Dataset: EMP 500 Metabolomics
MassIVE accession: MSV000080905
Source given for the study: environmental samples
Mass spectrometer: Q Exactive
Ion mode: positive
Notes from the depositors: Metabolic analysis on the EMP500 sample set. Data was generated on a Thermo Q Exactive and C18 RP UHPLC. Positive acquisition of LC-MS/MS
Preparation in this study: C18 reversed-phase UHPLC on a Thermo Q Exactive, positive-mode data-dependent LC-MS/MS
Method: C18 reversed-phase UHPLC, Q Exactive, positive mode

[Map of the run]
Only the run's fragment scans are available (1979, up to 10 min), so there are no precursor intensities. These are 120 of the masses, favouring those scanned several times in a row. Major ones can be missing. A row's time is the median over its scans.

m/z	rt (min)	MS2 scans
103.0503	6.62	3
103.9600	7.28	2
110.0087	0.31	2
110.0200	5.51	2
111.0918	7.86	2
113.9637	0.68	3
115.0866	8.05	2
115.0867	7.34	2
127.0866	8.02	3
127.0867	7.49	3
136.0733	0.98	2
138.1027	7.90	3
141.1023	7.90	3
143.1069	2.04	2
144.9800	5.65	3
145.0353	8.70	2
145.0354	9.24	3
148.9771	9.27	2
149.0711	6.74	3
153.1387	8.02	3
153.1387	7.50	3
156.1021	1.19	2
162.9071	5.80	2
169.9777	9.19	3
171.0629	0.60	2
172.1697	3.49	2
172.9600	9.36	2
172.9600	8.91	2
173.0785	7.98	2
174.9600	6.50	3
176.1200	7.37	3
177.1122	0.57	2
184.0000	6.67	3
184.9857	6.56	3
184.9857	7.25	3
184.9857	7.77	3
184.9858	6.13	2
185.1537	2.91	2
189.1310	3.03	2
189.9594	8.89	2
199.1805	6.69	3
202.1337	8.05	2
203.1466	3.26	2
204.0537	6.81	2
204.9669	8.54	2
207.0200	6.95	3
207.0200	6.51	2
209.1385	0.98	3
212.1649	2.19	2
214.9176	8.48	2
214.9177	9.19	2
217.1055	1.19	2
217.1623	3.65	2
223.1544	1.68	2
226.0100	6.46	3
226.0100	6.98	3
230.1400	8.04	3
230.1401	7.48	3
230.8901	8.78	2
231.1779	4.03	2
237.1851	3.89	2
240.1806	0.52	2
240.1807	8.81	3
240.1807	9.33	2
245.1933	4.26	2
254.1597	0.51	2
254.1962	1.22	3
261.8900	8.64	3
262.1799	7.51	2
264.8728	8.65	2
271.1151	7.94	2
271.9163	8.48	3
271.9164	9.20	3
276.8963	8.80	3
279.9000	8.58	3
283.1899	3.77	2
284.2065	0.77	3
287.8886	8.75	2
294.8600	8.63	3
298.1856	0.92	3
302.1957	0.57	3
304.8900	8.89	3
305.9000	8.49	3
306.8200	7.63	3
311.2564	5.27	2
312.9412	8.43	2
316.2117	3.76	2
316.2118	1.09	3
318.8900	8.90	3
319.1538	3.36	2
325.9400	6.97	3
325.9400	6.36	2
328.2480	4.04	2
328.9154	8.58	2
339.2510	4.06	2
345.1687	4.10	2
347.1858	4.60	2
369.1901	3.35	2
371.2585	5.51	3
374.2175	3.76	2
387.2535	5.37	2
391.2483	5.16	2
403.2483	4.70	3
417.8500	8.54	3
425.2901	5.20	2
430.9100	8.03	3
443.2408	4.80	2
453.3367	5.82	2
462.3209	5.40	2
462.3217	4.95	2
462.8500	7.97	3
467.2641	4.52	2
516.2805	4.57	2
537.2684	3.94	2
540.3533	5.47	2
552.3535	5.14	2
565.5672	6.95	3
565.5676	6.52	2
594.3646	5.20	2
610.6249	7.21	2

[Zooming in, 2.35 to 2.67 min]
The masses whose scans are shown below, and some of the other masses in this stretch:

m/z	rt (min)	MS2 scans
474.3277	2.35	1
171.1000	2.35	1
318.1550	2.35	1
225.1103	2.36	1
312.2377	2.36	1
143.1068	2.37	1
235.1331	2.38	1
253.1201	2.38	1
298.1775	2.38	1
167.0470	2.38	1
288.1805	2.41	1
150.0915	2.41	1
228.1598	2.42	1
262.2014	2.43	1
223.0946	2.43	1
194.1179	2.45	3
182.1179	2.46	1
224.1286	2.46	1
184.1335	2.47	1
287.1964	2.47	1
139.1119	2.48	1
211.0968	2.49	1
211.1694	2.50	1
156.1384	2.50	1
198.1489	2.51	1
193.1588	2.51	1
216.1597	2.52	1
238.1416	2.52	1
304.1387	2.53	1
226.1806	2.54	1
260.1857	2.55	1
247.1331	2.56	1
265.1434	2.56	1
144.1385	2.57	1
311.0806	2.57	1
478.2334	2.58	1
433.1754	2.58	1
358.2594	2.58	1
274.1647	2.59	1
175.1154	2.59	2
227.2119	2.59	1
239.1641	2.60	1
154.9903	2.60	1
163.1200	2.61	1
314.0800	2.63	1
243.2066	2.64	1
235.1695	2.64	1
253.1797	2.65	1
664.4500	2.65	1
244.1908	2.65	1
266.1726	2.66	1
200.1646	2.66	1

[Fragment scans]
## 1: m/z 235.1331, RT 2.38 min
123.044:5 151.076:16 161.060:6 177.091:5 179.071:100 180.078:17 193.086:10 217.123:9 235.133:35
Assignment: Ion formula C14H19O3+; adduct and structure open. Confidence 1.00.
Peak assignments: 123.044: C7H7O2+; 151.076: C9H11O2+ (C5H8O lost); 161.060: C10H9O2+ (C4H10O lost); 177.091: C11H13O2+ (C3H6O lost); 179.071: C10H11O3+ (C4H8 lost); 180.078: C10H12O3+•; 193.086: C11H13O3+ (C3H6 lost); 217.123: C14H17O2+ (H2O lost); 235.133: precursor

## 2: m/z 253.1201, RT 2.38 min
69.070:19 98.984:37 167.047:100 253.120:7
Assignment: Ion formula probably C10H22O5P+. Confidence 0.71. Class: Organic phosphoric acids and derivatives.
Peak assignments: 69.070: C5H9+; 98.984: H4O4P+; 167.047: C5H12O4P+ (C5H10O lost); 253.120: precursor
Structure candidates for C10H21O5P [M+H]+, most likely first: CC(C)(CO)COP1(=O)OCC(C)(C)CO1 (in silico) 14%; CCC(OP1(=O)OCC(C)(C)CO1)C(C)O 7%; none of these 79%

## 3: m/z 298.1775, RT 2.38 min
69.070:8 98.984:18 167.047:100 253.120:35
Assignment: Ion formula probably C17H25NNaO2+. Another ion of the same compound would help confirm this. Confidence 0.68.
Peak assignments: 69.070: C5H9+; 167.047: C10H8NaO+; 253.120: C15H18NaO2+ (C2H7N lost)

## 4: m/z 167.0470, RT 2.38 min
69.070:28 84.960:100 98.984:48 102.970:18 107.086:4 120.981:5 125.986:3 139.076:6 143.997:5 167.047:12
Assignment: Ion formula probably C10H8NaO+. Another ion of the same compound would help confirm this. Some main peaks are unassigned, so the spectrum may be mixed.

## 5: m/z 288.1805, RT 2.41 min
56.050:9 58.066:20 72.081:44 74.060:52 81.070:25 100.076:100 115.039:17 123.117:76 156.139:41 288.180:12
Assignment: Likely COC(=O)CCC(=O)OC1CC(C)(C)N(O)C(C)(C)C1 (C14H25NO5, [M+H]+). Confidence 0.73.
Peak assignments: 56.050: C3H6N+; 58.066: C3H8N+; 72.081: C4H10N+; 74.060: C3H8NO+; 81.070: C6H9+; 100.076: C5H10NO+; 115.039: C5H7O3+ from *C(=O)CCC(=O)OC; 123.117: C9H15+; 156.139: C9H18NO+ from *C1CC(C)(C)N(O)C(C)(C)C1; 288.180: precursor
Structure candidates for C14H25NO5 [M+H]+, most likely first: COC(=O)CCC(=O)OC1CC(C)(C)N(O)C(C)(C)C1 73%; none of these 27%

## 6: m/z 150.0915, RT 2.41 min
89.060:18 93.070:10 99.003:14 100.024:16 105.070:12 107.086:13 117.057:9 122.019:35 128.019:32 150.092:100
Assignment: Ion formula probably C9H12NO+. Another ion of the same compound would help confirm this.

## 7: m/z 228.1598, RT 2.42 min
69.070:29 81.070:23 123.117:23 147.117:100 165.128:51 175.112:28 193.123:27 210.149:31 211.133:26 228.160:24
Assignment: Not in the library, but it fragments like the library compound (NC(CCCCCC(=O)O)CCCCC(=O)O) offset by -18.0106 = -H2O. Ion formula C12H22NO3+. Treat the relationship as a lead only.
Peak assignments: 69.070: C5H9+; 81.070: C6H9+; 123.117: C9H15+; 147.117: C11H15+; 165.128: C11H17O+ (CH5NO2 lost); 175.112: C12H15O+ (2 H2O + NH3 lost); 193.123: C12H17O2+ (H2O + NH3 lost); 211.133: C12H19O3+ (NH3 lost); 228.160: precursor

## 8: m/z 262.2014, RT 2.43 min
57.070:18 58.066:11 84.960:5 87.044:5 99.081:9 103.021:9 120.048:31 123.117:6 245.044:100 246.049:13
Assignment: Ion formula probably C13H28NO4+. A better scan would help confirm this. Some main peaks are unassigned, so the spectrum may be mixed.

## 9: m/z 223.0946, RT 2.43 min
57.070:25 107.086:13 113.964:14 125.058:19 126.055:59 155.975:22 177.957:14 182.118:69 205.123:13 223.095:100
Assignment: Ion formula probably C10H16NaO4+. A better scan would help confirm this.

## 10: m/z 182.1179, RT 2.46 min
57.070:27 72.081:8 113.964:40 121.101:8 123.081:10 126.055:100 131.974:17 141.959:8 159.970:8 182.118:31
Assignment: C10H16NO2+; most likely C10H15NO2 as [M+H]+. No structure assigned. Confidence 0.84.
Peak assignments: 57.070: C4H9+; 72.081: C4H10N+; 121.101: C9H13+ (CH3NO2 lost); 123.081: C8H11O+ (C2H5NO lost); 126.055: C6H8NO2+ (C4H8 lost); 182.118: precursor

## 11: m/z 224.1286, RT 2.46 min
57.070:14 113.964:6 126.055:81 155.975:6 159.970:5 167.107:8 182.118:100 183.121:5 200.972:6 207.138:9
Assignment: Ion formula C12H18NO3+; adduct and structure open. Confidence 0.97. Class: Benzene and substituted derivatives.
Peak assignments: 57.070: C4H9+; 126.055: C6H8NO2+ (C6H10O lost); 167.107: C10H15O2+ (C2H3NO lost); 182.118: C10H16NO2+ (C2H2O lost)

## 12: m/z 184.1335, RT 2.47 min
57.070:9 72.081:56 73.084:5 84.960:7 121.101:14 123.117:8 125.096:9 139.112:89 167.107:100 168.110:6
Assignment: Ion formula C10H18NO2+; adduct and structure open. Confidence 1.00.
Peak assignments: 57.070: C4H9+; 72.081: C4H10N+; 121.101: C9H13+ (CH5NO2 lost); 123.117: C9H15+ (CH3NO2 lost); 125.096: C8H13O+ (C2H5NO lost); 139.112: C9H15O+ (CH3NO lost); 167.107: C10H15O2+ (NH3 lost)

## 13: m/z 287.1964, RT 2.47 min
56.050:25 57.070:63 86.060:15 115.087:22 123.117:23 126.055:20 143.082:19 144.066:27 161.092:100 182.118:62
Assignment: C14H27N2O4+; most likely C14H26N2O4 as [M+H]+. No structure assigned. Confidence 0.82. Class: Carboxylic acids and derivatives.
Peak assignments: 56.050: C3H6N+; 57.070: C4H9+; 86.060: C4H8NO+; 115.087: C5H11N2O+; 123.117: C9H15+; 126.055: C6H8NO2+; 143.082: C6H11N2O2+; 144.066: C6H10NO3+; 161.092: C6H13N2O3+; 182.118: C10H16NO2+

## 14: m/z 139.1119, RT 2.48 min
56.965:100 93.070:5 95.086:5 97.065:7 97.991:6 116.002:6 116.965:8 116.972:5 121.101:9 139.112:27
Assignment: Ion formula C9H15O+; adduct and structure open. Some main peaks are unassigned, so the spectrum may be mixed.

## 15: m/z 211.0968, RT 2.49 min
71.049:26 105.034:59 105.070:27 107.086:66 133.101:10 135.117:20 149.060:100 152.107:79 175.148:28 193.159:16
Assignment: C11H15O4+; most likely C11H14O4 as [M+H]+. No structure assigned. Confidence 0.96. Class: Benzene and substituted derivatives.
Peak assignments: 71.049: C4H7O+; 105.034: C7H5O+; 105.070: C8H9+; 107.086: C8H11+; 133.101: C10H13+ (CH2O4 lost); 149.060: C9H9O2+ (C2H6O2 lost)
Structure candidates for C11H14O4 [M+H]+, most likely first: 2-(2-Hydroxyethoxy)ethyl benzoate, O=C(OCCOCCO)c1ccccc1 37%; none of these 63%

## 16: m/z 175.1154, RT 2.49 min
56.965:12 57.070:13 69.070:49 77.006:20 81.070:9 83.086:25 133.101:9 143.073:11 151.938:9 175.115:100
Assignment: C9H19OS+; most likely C9H18OS as [M+H]+. No structure assigned. Confidence 0.74.
Peak assignments: 57.070: C4H9+; 69.070: C5H9+; 77.006: C2H5OS+ (C7H14 lost); 81.070: C6H9+; 83.086: C6H11+ (C3H8OS lost); 175.115: precursor

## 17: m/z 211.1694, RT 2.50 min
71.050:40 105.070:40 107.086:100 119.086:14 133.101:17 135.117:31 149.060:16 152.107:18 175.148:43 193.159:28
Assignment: C13H23O2+; most likely C13H22O2 as [M+H]+. No structure assigned. Confidence 0.90.
Peak assignments: 71.050: C4H7O+; 105.070: C8H9+; 107.086: C8H11+; 133.101: C10H13+; 135.117: C10H15+ (C3H8O2 lost); 175.148: C13H19+ (2 H2O lost); 193.159: C13H21O+ (H2O lost)
Structure candidates for C13H22O2 [M+H]+, most likely first: CC(=O)CCC=C(C)CCC(=O)C(C)C (in silico) 9%; C=C1CCC(O)C(C)(C)C1CCC(C)=O 7%; 4-(4-hydroxy-2,6,6-trimethylcyclohexen-1-yl)butan-2-one, CC(=O)CCC1=C(C)CC(O)CC1(C)C 4%; none of these 80%

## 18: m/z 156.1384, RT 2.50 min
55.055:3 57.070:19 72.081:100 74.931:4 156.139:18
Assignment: C9H18NO+; most likely C9H17NO as [M+H]+. No structure assigned. Confidence 0.70.
Peak assignments: 57.070: C4H9+ (C5H9NO lost); 72.081: C4H10N+ (C5H8O lost); 156.139: precursor

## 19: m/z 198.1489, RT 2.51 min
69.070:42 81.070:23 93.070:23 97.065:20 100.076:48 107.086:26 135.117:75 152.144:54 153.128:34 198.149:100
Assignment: Ion formula C11H20NO2+; adduct and structure open. Confidence 1.00.
Peak assignments: 69.070: C5H9+; 81.070: C6H9+; 93.070: C7H9+; 97.065: C6H9O+; 100.076: C5H10NO+ (C6H10O lost); 107.086: C8H11+ (C3H9NO2 lost); 135.117: C10H15+ (CH5NO2 lost); 152.144: C10H18N+ (CH2O2 lost); 153.128: C10H17O+ (CH3NO lost); 198.149: precursor

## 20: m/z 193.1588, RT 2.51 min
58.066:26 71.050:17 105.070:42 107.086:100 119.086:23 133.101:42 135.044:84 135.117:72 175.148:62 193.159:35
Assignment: Comes out with scan 17, and together they fit one molecule, C13H22O2, as [M+H]+ there and [M+H-H2O]+ here. The ion is then C13H21O+.
Peak assignments: 71.050: C4H7O+; 105.070: C8H9+ (C5H12O lost); 107.086: C8H11+ (C5H10O lost); 119.086: C9H11+ (C4H10O lost); 133.101: C10H13+ (C3H8O lost); 135.117: C10H15+ (C3H6O lost); 175.148: C13H19+ (H2O lost); 193.159: precursor

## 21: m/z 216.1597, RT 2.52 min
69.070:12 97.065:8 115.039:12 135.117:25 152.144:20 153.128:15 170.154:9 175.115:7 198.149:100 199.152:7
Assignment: C11H22NO3+; most likely C11H21NO3 as [M+H]+. No structure assigned. Confidence 0.96.
Peak assignments: 69.070: C5H9+; 97.065: C6H9O+; 115.039: C5H7O3+; 135.117: C10H15+; 152.144: C10H18N+ (CH2O2 + H2O lost); 153.128: C10H17O+ (CH5NO2 lost); 170.154: C10H20NO+ (CH2O2 lost); 198.149: C11H20NO2+ (H2O lost)
Structure candidates for C11H21NO3 [M+H]+, most likely first: 11-amino-11-oxoundecanoic acid, NC(=O)CCCCCCCCCC(=O)O (in silico) 19%; 11-amino-2-oxoundecanoic acid, NCCCCCCCCCC(=O)C(=O)O 3%; none of these 78%

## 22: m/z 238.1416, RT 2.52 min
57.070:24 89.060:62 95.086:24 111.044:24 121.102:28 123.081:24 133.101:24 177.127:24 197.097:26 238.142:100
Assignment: Comes out with scan 21, and the two masses fit one molecule, C11H21NO3, as [M+H]+ there and [M+Na]+ here. The ion is then C11H21NNaO3+.
Peak assignments: 57.070: C4H9+; 95.086: C7H11+; 111.044: C6H7O2+; 121.102: C9H13+; 123.081: C8H11O+; 133.101: C10H13+; 238.142: precursor

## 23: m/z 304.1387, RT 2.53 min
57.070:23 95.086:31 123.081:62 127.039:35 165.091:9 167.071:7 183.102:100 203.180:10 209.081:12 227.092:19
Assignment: C13H22NO7+; most likely C13H18O7 as [M+NH4]+. No structure assigned. Confidence 0.98.
Peak assignments: 57.070: C4H9+; 95.086: C7H11+; 123.081: C8H11O+; 127.039: C6H7O3+; 165.091: C10H13O2+; 167.071: C9H11O3+; 183.102: C10H15O3+; 209.081: C11H13O4+; 227.092: C11H15O5+ (C2H7NO2 lost)

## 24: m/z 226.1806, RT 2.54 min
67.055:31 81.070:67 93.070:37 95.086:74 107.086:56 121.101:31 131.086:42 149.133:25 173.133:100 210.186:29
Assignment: Ion formula C13H24NO2+; adduct and structure open. Confidence 1.00.
Peak assignments: 67.055: C5H7+; 81.070: C6H9+; 93.070: C7H9+; 95.086: C7H11+; 107.086: C8H11+; 121.101: C9H13+; 131.086: C10H11+; 149.133: C11H17+ (C2H7NO2 lost); 173.133: C13H17+ (2 H2O + NH3 lost)

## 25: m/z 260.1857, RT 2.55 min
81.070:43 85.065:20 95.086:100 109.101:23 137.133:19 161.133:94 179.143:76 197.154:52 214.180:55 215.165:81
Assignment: Ion formula C13H26NO4+; adduct and structure open. Confidence 0.99.
Peak assignments: 81.070: C6H9+; 85.065: C5H9O+; 95.086: C7H11+; 109.101: C8H13+; 137.133: C10H17+; 161.133: C12H17+; 179.143: C12H19O+; 197.154: C12H21O2+ (CH5NO2 lost); 214.180: C12H24NO2+ (CH2O2 lost); 215.165: C12H23O3+ (CH3NO lost)

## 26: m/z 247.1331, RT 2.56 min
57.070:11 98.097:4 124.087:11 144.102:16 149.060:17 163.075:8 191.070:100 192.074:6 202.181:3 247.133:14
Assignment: C15H19O3+; most likely C15H18O3 as [M+H]+. No structure assigned. Confidence 0.72.
Peak assignments: 57.070: C4H9+; 149.060: C9H9O2+ (C6H10O lost); 163.075: C10H11O2+ (C5H8O lost); 191.070: C11H11O3+ (C4H8 lost); 247.133: precursor
Structure candidates, most likely first: 7-methoxy-8-(3-methylbut-2-enyl)-3,4-dihydrochromen-2-one, COc1ccc2c(c1CC=C(C)C)OC(=O)CC2 as [M+H]+ 17%; CC(C)=CCc1c(O)cc(O)c(C(=O)C(C)C)c1O as [M+H-H2O]+ 11%; none of these 72%

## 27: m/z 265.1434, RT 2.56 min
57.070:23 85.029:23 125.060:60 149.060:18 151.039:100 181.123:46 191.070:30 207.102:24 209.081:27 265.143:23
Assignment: Ion formula C15H21O4+; adduct and structure open. Confidence 1.00.
Peak assignments: 57.070: C4H9+; 85.029: C4H5O2+; 125.060: C7H9O2+; 149.060: C9H9O2+; 151.039: C8H7O3+; 181.123: C11H17O2+ (C4H4O2 lost); 191.070: C11H11O3+ (C4H10O lost); 207.102: C12H15O3+ (C3H6O lost); 209.081: C11H13O4+ (C4H8 lost); 265.143: precursor

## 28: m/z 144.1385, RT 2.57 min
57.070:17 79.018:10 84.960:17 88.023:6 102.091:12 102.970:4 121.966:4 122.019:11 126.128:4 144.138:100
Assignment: Ion formula C8H18NO+; adduct and structure open.

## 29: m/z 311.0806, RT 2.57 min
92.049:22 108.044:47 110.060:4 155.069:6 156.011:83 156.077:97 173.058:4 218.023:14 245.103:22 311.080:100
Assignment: Neutral formula C12H14N4O4S ([M+H]+); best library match Sulfadimethoxine, SMILES COc1cc(NS(=O)(=O)c2ccc(N)cc2)nc(OC)n1. Could also be Sulfadoxine (COc1ncnc(NS(=O)(=O)c2ccc(N)cc2)c1OC). Class: Benzenoids / Benzene and substituted derivatives.
Peak assignments: 92.049: C6H6N+; 108.044: C6H6NO+; 110.060: C6H8NO+; 156.011: C6H6NO2S+; 156.077: C6H10N3O2+; 218.023: C6H8N3O4S+ (C6H7N lost); 245.103: C12H13N4O2+ (H2O2S lost); 311.080: precursor

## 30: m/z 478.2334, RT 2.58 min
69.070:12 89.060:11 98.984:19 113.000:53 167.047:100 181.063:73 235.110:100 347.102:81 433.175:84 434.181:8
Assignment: Ion formula probably C27H32N3O5+. Confidence 0.54.
Peak assignments: 69.070: C5H9+; 181.063: C11H7N3+•; 235.110: C12H15N2O3+; 347.102: C20H15N2O4+; 433.175: C25H25N2O5+ (C2H7N lost)

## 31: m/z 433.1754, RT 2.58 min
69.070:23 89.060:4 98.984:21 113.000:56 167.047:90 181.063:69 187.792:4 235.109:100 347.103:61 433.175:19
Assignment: C23H26N2NaO5+; most likely C23H26N2O5 as [M+Na]+. No structure assigned. Another ion of the same compound would help confirm this. Confidence 0.71.
Peak assignments: 69.070: C5H9+; 167.047: C10H8NaO+; 181.063: C11H10NaO+; 433.175: precursor

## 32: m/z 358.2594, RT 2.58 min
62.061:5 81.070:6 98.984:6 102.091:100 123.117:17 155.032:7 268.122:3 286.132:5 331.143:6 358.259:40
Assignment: Ion formula probably C19H36NO5+. Confidence 0.61.
Peak assignments: 62.061: C2H8NO+; 81.070: C6H9+; 102.091: C5H12NO+; 123.117: C9H15+; 358.259: precursor
Structure candidates for C19H35NO5 [M+H]+, most likely first: CCCCOC(=O)CCC(=O)OC1CC(C)(C)N(CCO)C(C)(C)C1 (in silico) 12%; none of these 88%

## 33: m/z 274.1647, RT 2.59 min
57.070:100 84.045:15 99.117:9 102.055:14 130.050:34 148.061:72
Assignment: C13H24NO5+; most likely C13H23NO5 as [M+H]+. No structure assigned. Confidence 1.00. Class: Carboxylic acids and derivatives.
Peak assignments: 57.070: C4H9+; 84.045: C4H6NO+; 99.117: C7H15+; 102.055: C4H8NO2+; 130.050: C5H8NO3+; 148.061: C5H10NO4+
Structure candidates for C13H23NO5 [M+H]+, most likely first: 2-(2-propylpentanoylamino)pentanedioic acid, CCCC(CCC)C(=O)NC(CCC(=O)O)C(=O)O 23%; 2-(2-ethylhexanoylamino)pentanedioic acid, CCCCC(CC)C(=O)NC(CCC(=O)O)C(=O)O 6%; Glu-C8:0, CCCCCCCC(=O)NC(CCC(=O)O)C(=O)O 4%; none of these 67%

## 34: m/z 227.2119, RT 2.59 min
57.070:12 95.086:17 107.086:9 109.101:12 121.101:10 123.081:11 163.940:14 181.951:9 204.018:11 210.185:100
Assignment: C13H27N2O+; most likely C13H26N2O as [M+H]+. No structure assigned. Confidence 0.74.
Peak assignments: 57.070: C4H9+; 95.086: C7H11+; 107.086: C8H11+; 109.101: C8H13+; 121.101: C9H13+; 123.081: C8H11O+; 210.185: C13H24NO+ (NH3 lost)

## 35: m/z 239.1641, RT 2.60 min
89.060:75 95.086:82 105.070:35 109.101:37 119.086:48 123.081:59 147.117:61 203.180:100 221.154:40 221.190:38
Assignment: Ion formula C14H23O3+; adduct and structure open. Confidence 1.00.
Peak assignments: 95.086: C7H11+; 105.070: C8H9+; 109.101: C8H13+; 119.086: C9H11+; 123.081: C8H11O+; 147.117: C11H15+ (C3H8O3 lost); 221.154: C14H21O2+ (H2O lost)

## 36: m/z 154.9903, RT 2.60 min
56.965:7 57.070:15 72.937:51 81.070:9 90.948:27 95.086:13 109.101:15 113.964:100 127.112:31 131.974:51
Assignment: Probably not a sample metabolite as such: iron adduct ion, FeC4H7N2O+. A better scan would help confirm this. Confidence 0.93.

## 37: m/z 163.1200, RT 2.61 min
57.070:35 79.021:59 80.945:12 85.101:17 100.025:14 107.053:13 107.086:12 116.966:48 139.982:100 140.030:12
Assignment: By mass alone: 85.101 C6H13+, 57.070 C4H9+.

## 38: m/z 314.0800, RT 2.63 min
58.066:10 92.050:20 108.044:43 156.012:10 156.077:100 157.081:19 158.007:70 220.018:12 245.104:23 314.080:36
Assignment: By mass alone: 92.050 C6H6N+, 58.066 C3H8N+. Formula candidates: C12H16N3O5S+, score 0.29.

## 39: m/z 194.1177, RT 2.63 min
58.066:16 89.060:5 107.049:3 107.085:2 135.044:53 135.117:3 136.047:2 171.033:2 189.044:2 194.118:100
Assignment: Ion formula C11H16NO2+; adduct and structure open. Confidence 1.00.
Peak assignments: 58.066: C3H8N+; 107.049: C7H7O+ (C4H9NO lost); 135.044: C8H7O2+ (C3H9N lost); 135.117: C10H15+ (CHNO2 lost); 194.118: precursor

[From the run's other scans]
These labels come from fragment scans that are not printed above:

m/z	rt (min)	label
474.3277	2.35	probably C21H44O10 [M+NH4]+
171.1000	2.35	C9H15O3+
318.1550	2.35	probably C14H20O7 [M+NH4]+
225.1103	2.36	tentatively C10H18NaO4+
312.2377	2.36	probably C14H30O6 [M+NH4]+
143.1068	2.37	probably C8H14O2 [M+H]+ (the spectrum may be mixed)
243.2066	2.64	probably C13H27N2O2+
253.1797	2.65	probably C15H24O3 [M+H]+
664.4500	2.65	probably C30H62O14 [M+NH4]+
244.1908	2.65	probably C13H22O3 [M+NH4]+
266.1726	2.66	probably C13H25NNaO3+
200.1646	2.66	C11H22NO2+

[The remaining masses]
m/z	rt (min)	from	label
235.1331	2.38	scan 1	C14H19O3+
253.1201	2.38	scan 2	tentatively C10H22O5P+
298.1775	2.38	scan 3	tentatively C17H25NNaO2+
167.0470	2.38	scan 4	tentatively C10H8NaO+ (the spectrum may be mixed)
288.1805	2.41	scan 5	likely COC(=O)CCC(=O)OC1CC(C)(C)N(O)C(C)(C)C1, C14H25NO5 [M+H]+, usually a lab contaminant
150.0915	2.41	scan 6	tentatively C9H12NO+
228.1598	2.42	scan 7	C12H22NO3+
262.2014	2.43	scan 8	tentatively C13H28NO4+ (the spectrum may be mixed)
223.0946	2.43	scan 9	tentatively C10H16NaO4+
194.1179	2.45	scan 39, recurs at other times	C11H16NO2+ (perhaps background, or a peak's tail)
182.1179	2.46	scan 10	probably C10H15NO2 [M+H]+
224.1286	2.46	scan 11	C12H18NO3+
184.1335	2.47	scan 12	C10H18NO2+
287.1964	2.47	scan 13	probably C14H26N2O4 [M+H]+
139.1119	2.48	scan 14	probably C9H15O+ (the spectrum may be mixed)
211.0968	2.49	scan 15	probably C11H14O4 [M+H]+
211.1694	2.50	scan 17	probably C13H22O2 [M+H]+
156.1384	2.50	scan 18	probably C9H17NO [M+H]+
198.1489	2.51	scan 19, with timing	probably [M+H-H2O]+ of the molecule that gives 216.1597 (C11H21NO3)
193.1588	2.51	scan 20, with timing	probably [M+H-H2O]+ of the molecule that gives 211.1694 (C13H22O2)
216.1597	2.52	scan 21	probably C11H21NO3 [M+H]+
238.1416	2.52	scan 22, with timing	probably [M+Na]+ of the molecule that gives 216.1597 (C11H21NO3)
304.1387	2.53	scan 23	probably C13H18O7 [M+NH4]+
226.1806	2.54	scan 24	C13H24NO2+
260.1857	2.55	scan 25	C13H26NO4+
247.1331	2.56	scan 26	probably C15H18O3 [M+H]+
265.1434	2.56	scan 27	C15H21O4+
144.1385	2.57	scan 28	probably C8H18NO+
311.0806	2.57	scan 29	putatively Sulfadimethoxine or an isomer, C12H14N4O4S [M+H]+, often an added standard
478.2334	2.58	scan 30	tentatively C27H32N3O5+
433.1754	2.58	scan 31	probably C23H26N2O5 [M+Na]+
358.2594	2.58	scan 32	tentatively C19H36NO5+
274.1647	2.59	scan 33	probably C13H23NO5 [M+H]+
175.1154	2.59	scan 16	probably C9H18OS [M+H]+
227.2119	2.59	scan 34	probably C13H26N2O [M+H]+
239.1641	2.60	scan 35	C14H23O3+
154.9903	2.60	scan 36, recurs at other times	probably an iron adduct ion (perhaps background, or a peak's tail)
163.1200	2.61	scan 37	no label
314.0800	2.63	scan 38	no label
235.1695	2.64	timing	probably [M+H-H2O]+ of the molecule that gives 253.1797 (C15H24O3)

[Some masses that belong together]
- At 2.50 min, 2 masses probably come from one molecule, C13H22O2: 211.1694 [M+H]+ and 193.1588 [M+H-H2O]+.
- At 2.52 min, 3 masses probably come from one molecule, C11H21NO3: 216.1597 [M+H]+, 238.1416 [M+Na]+ and 198.1489 [M+H-H2O]+.
- At 2.65 min, 2 masses probably come from one molecule, C15H24O3: 253.1797 [M+H]+ and 235.1695 [M+H-H2O]+.